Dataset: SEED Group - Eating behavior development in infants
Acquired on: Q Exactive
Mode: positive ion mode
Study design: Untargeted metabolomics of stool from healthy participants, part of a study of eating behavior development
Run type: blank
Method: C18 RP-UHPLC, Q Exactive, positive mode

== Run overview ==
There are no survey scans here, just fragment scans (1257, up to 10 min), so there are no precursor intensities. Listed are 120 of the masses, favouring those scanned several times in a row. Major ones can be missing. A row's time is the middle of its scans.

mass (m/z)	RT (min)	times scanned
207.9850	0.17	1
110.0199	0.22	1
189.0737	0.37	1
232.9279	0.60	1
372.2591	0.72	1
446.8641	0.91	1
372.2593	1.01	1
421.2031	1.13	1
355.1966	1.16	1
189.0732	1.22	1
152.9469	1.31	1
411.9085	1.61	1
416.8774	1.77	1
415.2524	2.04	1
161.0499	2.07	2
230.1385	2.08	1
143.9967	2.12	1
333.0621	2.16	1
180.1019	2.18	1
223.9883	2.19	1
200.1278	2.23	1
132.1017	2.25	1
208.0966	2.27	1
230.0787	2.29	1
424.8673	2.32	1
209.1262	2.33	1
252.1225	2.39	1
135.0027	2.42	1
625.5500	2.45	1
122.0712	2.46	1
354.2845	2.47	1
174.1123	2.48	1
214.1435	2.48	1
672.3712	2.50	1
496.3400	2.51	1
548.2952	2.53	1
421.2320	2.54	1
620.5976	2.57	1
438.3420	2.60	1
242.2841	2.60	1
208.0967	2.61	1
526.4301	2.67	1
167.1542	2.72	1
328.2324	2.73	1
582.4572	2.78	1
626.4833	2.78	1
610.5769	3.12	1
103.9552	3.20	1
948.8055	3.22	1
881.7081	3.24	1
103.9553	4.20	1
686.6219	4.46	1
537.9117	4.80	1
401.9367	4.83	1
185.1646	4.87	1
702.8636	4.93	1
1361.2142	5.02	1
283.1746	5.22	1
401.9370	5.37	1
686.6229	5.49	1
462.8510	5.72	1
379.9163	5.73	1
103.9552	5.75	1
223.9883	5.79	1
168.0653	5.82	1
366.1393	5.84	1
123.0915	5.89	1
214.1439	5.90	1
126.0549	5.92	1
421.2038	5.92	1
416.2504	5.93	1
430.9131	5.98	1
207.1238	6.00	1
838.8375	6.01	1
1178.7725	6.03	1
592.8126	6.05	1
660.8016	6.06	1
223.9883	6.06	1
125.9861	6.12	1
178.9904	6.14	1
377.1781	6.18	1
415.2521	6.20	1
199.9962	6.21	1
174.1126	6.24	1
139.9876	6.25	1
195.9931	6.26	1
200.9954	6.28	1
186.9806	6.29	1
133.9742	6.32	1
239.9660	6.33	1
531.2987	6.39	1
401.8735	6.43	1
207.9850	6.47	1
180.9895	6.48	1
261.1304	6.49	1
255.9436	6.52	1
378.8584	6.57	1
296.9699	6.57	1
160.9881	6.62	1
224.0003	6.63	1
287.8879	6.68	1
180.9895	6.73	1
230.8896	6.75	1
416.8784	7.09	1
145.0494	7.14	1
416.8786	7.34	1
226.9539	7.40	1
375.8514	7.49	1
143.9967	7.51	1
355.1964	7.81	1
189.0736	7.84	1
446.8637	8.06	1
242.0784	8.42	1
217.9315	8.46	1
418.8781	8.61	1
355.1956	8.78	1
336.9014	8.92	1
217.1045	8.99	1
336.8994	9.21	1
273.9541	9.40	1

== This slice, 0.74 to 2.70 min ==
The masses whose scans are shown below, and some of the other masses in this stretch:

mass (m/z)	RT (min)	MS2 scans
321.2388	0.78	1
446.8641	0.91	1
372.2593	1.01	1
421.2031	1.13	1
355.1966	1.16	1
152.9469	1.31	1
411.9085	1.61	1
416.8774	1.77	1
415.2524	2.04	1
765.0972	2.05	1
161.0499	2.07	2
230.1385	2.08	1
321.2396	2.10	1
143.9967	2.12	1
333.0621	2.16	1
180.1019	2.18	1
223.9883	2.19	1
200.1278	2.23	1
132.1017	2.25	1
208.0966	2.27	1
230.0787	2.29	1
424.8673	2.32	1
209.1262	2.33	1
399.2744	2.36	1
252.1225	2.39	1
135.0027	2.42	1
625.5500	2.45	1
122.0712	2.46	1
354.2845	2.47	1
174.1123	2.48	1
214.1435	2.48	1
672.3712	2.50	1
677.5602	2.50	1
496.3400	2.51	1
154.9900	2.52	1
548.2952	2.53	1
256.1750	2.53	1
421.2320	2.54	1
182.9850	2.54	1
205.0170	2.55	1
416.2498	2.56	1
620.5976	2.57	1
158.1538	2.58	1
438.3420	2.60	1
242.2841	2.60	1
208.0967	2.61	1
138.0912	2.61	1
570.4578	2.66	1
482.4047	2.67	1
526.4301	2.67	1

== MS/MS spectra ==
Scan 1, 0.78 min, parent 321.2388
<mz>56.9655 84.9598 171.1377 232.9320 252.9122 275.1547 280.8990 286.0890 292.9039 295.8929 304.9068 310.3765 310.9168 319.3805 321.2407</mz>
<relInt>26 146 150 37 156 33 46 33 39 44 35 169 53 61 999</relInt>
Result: Composition C18H34NaO3+; not identified further. This ion alone may not settle the call.

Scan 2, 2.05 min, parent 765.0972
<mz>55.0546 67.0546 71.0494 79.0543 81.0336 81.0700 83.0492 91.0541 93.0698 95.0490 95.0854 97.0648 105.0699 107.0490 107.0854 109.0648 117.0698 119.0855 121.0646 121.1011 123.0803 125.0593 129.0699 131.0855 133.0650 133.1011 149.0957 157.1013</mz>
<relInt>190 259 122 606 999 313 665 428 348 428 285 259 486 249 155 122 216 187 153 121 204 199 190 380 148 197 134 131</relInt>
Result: Small ions: 157.1013 C12H13+, 133.1011 C10H13+, 131.0855 C10H11+, 129.0699 C10H9+, 123.0803 C8H11O+, 121.1011 C9H13+, 119.0855 C9H11+, 117.0698 C9H9+, 109.0648 C7H9O+, 107.0854 C8H11+, 107.0490 C7H7O+, 105.0699 C8H9+, 97.0648 C6H9O+, 95.0854 C7H11+, 95.0490 C6H7O+, 93.0698 C7H9+, 91.0541 C7H7+, 83.0492 C5H7O+, 81.0700 C6H9+, 81.0336 C5H5O+, 79.0543 C6H7+, 71.0494 C4H7O+, 67.0546 C5H7+, 55.0546 C4H7+. No formula scored well. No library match.

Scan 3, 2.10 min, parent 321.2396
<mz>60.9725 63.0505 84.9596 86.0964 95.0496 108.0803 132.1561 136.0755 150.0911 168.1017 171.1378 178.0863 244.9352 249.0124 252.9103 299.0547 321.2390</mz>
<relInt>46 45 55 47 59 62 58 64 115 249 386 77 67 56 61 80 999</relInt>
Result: Small ions: 108.0803 C7H10N+, 95.0496 C6H7O+, 86.0964 C5H12N+. No formula scored well. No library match.

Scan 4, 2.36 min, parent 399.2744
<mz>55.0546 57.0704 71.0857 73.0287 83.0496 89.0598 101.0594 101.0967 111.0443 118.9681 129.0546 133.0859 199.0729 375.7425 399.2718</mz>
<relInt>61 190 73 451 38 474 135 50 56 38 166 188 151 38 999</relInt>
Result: Ion formula probably C22H39O6+. A better scan would help confirm this. (p = 0.64).
Peak assignments: m/z 55.0546 C4H7+ | m/z 57.0704 C4H9+ | m/z 71.0857 C5H11+ | m/z 73.0287 C3H5O2+ | m/z 83.0496 C5H7O+ | m/z 101.0594 C5H9O2+ | m/z 101.0967 C6H13O+ | m/z 111.0443 C6H7O2+ | m/z 129.0546 C6H9O3+ | m/z 399.2718 C22H39O6+ precursor

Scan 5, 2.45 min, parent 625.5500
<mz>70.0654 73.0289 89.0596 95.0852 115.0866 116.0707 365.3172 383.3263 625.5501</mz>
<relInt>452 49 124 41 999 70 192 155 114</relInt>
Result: Likely formula C37H72N2O5 ([M+H]+, ion C37H73N2O5+). (p = 0.98). Class: Carboxylic acids and derivatives.
Possible structures for C37H72N2O5 [M+H]+ (probability): Ornithine-containing lipid, CC(C)CCCCCCCCCCCC(=O)OC(CCCCCCCCCCCC(C)C)CC(=O)NC(CCCN)C(=O)O, p=0.19 | CCCCCCCCCCCCCCC(CC(=O)NC(CCCN)C(=O)O)OC(=O)CCCCCCCCCCCC(C)C (in silico), p=0.05 | not listed, p=0.76
Peak assignments: m/z 70.0654 C4H8N+ | m/z 73.0289 C3H5O2+ | m/z 95.0852 C7H11+ | m/z 115.0866 C5H11N2O+ | m/z 116.0707 C5H10NO2+ | m/z 365.3172 C22H41N2O2+ | m/z 383.3263 C22H43N2O3+ | m/z 625.5501 C37H73N2O5+ precursor

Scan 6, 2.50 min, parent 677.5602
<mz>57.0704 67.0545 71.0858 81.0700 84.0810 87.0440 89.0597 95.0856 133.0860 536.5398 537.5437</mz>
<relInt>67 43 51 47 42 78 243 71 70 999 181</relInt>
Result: Probably PE-Cer 35:0;O2, C37H77N2O6P, as [M+H]+. (p = 0.89).
Peak assignments: m/z 57.0704 C4H9+ | m/z 67.0545 C5H7+ | m/z 71.0858 C5H11+ | m/z 81.0700 C6H9+ | m/z 84.0810 C5H10N+ | m/z 87.0440 C4H7O2+ | m/z 95.0856 C7H11+ | m/z 536.5398 C35H70NO2+

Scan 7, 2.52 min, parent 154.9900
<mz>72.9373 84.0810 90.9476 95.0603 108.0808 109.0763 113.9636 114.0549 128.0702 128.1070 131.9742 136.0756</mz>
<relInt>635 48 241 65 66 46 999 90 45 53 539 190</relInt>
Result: Likely inorganic or metal-containing ion. (p = 0.80)

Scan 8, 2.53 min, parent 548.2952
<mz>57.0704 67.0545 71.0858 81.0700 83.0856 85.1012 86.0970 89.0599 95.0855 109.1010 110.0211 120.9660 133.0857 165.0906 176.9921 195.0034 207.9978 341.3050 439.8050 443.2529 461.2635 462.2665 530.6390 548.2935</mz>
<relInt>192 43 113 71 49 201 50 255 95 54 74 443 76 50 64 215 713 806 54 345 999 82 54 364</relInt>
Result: A weak lead: LPS 18:0, C24H48NO9P, [M+Na]+. (p = 0.61).
Peak assignments: m/z 57.0704 C4H9+ | m/z 67.0545 C5H7+ | m/z 71.0858 C5H11+ | m/z 81.0700 C6H9+ | m/z 83.0856 C6H11+ | m/z 85.1012 C6H13+ | m/z 86.0970 C5H12N+ | m/z 89.0599 C4H9O2+ | m/z 95.0855 C7H11+ | m/z 109.1010 C8H13+ | m/z 110.0211 C3H5NNaO2+ | m/z 133.0857 C6H13O3+ | m/z 165.0906 C10H13O2+ | m/z 176.9921 C3H7NaO5P+ | m/z 195.0034 C3H9NaO6P+ | m/z 207.9978 C3H8NNaO6P+ | m/z 341.3050 C21H41O3+ | m/z 443.2529 C21H41NaO6P+ | m/z 461.2635 C21H43NaO7P+ (loss of C3H5NO2) | m/z 548.2935 C24H48NNaO9P+ precursor

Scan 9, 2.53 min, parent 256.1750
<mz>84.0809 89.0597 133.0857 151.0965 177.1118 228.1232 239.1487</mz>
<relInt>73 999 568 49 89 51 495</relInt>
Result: [M+NH4]+ of C10H22O6; probably pentaethylene glycol, OCCOCCOCCOCCOCCO or a near isomer. (p = 0.74).
Possible structures for C10H22O6 [M+NH4]+ (probability): pentaethylene glycol, OCCOCCOCCOCCOCCO, p=0.45 | not listed, p=0.55
Peak assignments: m/z 89.0597 C4H9O2+ | m/z 133.0857 C6H13O3+ | m/z 151.0965 C6H15O4+ | m/z 177.1118 C8H17O4+ | m/z 239.1487 C10H23O6+ (loss of NH3)

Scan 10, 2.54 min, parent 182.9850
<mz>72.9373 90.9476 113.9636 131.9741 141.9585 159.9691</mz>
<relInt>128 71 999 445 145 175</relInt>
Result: Likely inorganic or metal-containing ion. (p = 0.80)

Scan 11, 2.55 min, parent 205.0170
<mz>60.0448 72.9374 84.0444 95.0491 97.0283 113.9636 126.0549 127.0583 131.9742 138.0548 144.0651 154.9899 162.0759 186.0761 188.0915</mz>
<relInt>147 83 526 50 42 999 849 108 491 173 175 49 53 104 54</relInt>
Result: Likely inorganic or metal-containing ion. A better scan would help confirm this. (p = 0.78)

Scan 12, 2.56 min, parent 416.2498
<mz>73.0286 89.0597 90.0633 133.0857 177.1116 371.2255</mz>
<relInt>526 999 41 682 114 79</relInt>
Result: Likely formula C17H34O10 ([M+NH4]+, ion C17H38NO10+). (p = 0.90). Class: Carboxylic acids and derivatives.
Possible structures for C17H34O10 [M+NH4]+ (probability): O=COCCOCCOCCOCCOCCOCCOCCOCCO (in silico), p=0.21 | not listed, p=0.79
Peak assignments: m/z 73.0286 C3H5O2+ | m/z 89.0597 C4H9O2+ | m/z 133.0857 C6H13O3+ | m/z 177.1116 C8H17O4+ | m/z 371.2255 C16H35O9+ (loss of CH3NO)

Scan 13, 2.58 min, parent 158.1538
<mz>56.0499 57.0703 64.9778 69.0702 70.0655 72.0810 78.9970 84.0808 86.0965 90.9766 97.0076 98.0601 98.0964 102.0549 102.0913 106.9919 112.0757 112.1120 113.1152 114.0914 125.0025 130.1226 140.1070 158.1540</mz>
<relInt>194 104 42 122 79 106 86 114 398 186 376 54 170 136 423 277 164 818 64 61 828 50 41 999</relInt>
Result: Likely formula C9H19NO ([M+H]+, ion C9H20NO+). A better scan would help confirm this. (p = 0.73).
Possible structures for C9H19NO [M+H]+ (probability): 1-aminononan-3-one, CCCCCCC(=O)CCN, p=0.06 | 5-Nonanone, oxime, CCCCC(CCCC)=NO, p=0.05 | not listed, p=0.89
Peak assignments: m/z 56.0499 C3H6N+ | m/z 57.0703 C4H9+ | m/z 69.0702 C5H9+ (loss of C4H11NO) | m/z 70.0655 C4H8N+ (loss of C5H12O) | m/z 72.0810 C4H10N+ (loss of C5H10O) | m/z 84.0808 C5H10N+ (loss of C4H10O) | m/z 86.0965 C5H12N+ (loss of C4H8O) | m/z 98.0964 C6H12N+ (loss of C3H8O) | m/z 102.0913 C5H12NO+ (loss of C4H8) | m/z 112.1120 C7H14N+ (loss of C2H6O) | m/z 114.0914 C6H12NO+ (loss of C3H8) | m/z 130.1226 C7H16NO+ (loss of C2H4) | m/z 158.1540 C9H20NO+ precursor

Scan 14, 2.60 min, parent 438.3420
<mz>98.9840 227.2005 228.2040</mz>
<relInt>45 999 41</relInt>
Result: [M+NH4]+ of C22H44O7; probably CCCCCCCCCCCC(=O)OCCOCCOCCOCCOCCO or a near isomer. A better scan would help confirm this. (p = 0.71).
Peak assignments: m/z 227.2005 C14H27O2+

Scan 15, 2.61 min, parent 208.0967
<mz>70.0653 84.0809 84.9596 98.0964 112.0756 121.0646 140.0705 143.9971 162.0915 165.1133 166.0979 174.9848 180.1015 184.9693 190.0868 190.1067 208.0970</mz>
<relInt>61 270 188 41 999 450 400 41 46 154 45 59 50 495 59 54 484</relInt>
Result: [M+H]+ of C11H13NO3; best candidate, uncertain: 1-[2-(furan-2-yl)-2-oxoethyl]piperidin-2-one, O=C(CN1CCCCC1=O)c1ccco1. (p = 0.53).
Possible structures for C11H13NO3 [M+H]+ (probability): 1-[2-(furan-2-yl)-2-oxoethyl]piperidin-2-one, O=C(CN1CCCCC1=O)c1ccco1, p=0.53 | not listed, p=0.47
Peak assignments: m/z 70.0653 C4H8N+ | m/z 84.0809 C5H10N+ | m/z 112.0756 C6H10NO+ (loss of C5H4O2) | m/z 121.0646 C8H9O+ (loss of C3H5NO2) | m/z 140.0705 C7H10NO2+ (loss of C4H4O) | m/z 162.0915 C10H12NO+ (loss of CH2O2) | m/z 180.1015 C10H14NO2+ (loss of CO) | m/z 190.0868 C11H12NO2+ (loss of H2O) | m/z 208.0970 C11H14NO3+ precursor

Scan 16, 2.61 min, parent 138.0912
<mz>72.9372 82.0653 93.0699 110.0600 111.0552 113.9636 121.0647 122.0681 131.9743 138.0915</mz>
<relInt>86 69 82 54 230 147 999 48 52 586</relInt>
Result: Composition C8H12NO+; not identified further. A better scan would help confirm this. (p = 0.98).
Peak assignments: m/z 82.0653 C5H8N+ (loss of C3H4O) | m/z 93.0699 C7H9+ (loss of CH3NO) | m/z 110.0600 C6H8NO+ (loss of C2H4) | m/z 121.0647 C8H9O+ (loss of NH3) | m/z 138.0915 C8H12NO+ precursor

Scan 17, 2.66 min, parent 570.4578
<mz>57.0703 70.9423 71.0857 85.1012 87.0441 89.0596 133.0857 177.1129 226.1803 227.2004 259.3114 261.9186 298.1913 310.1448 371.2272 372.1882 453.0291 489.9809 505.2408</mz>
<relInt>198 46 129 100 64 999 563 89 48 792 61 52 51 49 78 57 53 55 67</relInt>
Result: [M+NH4]+ of C29H60O9; a weak lead is CCCCCCCCCCCCCOCCOCCOCCOCCOCCOCCOCCOCCO or something close to it. (p = 0.52). Class: Organooxygen compounds.
Possible structures for C29H60O9 [M+NH4]+ (probability): CCCCCCCCCCCCCOCCOCCOCCOCCOCCOCCOCCOCCO, p=0.42 | CC(C)CCCCCCCCCCOCCOCCOCCOCCOCCOCCOCCOCCO, p=0.05 | CCCCCCCCCCCC(C)OCCOCCOCCOCCOCCOCCOCCOCCO, p=0.04 | not listed, p=0.49
Peak assignments: m/z 57.0703 C4H9+ | m/z 71.0857 C5H11+ | m/z 85.1012 C6H13+ | m/z 87.0441 C4H7O2+ | m/z 89.0596 C4H9O2+ | m/z 133.0857 C6H13O3+ | m/z 177.1129 C8H17O4+ | m/z 226.1803 C13H24NO2+ | m/z 227.2004 C14H27O2+ | m/z 371.2272 C16H35O9+

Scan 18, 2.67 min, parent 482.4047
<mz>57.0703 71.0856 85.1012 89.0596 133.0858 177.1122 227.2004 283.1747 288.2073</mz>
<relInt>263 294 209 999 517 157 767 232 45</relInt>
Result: Likely formula C25H52O7 ([M+NH4]+, ion C25H56NO7+). A better scan would help confirm this. (p = 0.89).
Possible structures for C25H52O7 [M+NH4]+ (probability): CCCCCCCCCCCCCOCCOCCOCCOCCOCCOCCO, p=0.42 | CC(C)CCCCCCCCCCOCCOCCOCCOCCOCCOCCO, p=0.04 | not listed, p=0.54
Peak assignments: m/z 57.0703 C4H9+ | m/z 71.0856 C5H11+ | m/z 85.1012 C6H13+ | m/z 227.2004 C14H27O2+ | m/z 283.1747 C12H27O7+

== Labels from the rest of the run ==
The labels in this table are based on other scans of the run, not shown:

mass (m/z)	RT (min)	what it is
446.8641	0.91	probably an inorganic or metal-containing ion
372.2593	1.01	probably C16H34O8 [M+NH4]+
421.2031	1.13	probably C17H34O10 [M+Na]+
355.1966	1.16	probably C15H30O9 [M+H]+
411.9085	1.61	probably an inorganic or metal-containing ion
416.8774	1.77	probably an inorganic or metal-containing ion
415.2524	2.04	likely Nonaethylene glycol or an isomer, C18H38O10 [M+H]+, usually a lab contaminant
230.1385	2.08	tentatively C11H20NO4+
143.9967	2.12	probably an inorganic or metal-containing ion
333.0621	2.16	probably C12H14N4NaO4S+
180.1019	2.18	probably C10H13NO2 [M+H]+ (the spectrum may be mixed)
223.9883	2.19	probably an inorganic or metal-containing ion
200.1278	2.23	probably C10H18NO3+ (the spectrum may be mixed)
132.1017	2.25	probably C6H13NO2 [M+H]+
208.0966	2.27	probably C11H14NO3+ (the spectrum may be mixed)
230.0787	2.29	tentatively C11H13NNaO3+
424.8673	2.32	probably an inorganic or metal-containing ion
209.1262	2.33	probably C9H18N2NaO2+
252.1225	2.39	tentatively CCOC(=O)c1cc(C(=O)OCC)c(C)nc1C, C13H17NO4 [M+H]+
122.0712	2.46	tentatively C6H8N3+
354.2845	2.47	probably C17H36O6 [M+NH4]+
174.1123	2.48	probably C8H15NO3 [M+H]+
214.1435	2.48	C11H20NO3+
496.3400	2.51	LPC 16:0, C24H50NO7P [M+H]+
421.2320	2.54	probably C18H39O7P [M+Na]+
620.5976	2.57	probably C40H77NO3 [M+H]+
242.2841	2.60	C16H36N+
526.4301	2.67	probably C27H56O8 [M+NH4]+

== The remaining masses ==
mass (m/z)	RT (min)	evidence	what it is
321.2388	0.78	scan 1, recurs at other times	probably C18H34NaO3+ (perhaps background, or a peak's tail)
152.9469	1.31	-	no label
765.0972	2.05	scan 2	no label
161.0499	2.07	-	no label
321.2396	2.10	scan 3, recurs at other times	no label (perhaps background, or a peak's tail)
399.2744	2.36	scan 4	tentatively C22H39O6+
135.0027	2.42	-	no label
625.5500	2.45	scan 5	probably C37H72N2O5 [M+H]+
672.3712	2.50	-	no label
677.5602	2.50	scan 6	likely PE-Cer 35:0;O2, C37H77N2O6P [M+H]+
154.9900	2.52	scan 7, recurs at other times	probably an inorganic or metal-containing ion (perhaps background, or a peak's tail)
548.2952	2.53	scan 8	tentatively LPS 18:0, C24H48NO9P [M+Na]+
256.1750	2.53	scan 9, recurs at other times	likely pentaethylene glycol or an isomer, C10H22O6 [M+NH4]+, usually a lab contaminant (perhaps background, or a peak's tail)
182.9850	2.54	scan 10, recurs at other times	probably an inorganic or metal-containing ion (perhaps background, or a peak's tail)
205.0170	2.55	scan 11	probably an inorganic or metal-containing ion
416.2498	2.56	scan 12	probably C17H34O10 [M+NH4]+
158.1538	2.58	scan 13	probably C9H19NO [M+H]+
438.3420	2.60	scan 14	likely CCCCCCCCCCCC(=O)OCCOCCOCCOCCOCCO or an isomer, C22H44O7 [M+NH4]+, usually a lab contaminant
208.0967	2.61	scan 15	tentatively 1-[2-(furan-2-yl)-2-oxoethyl]piperidin-2-one, C11H13NO3 [M+H]+
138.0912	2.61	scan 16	probably C8H12NO+
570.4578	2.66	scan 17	tentatively CCCCCCCCCCCCCOCCOCCOCCOCCOCCOCCOCCOCCO or an isomer, C29H60O9 [M+NH4]+, usually a lab contaminant
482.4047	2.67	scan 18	probably C25H52O7 [M+NH4]+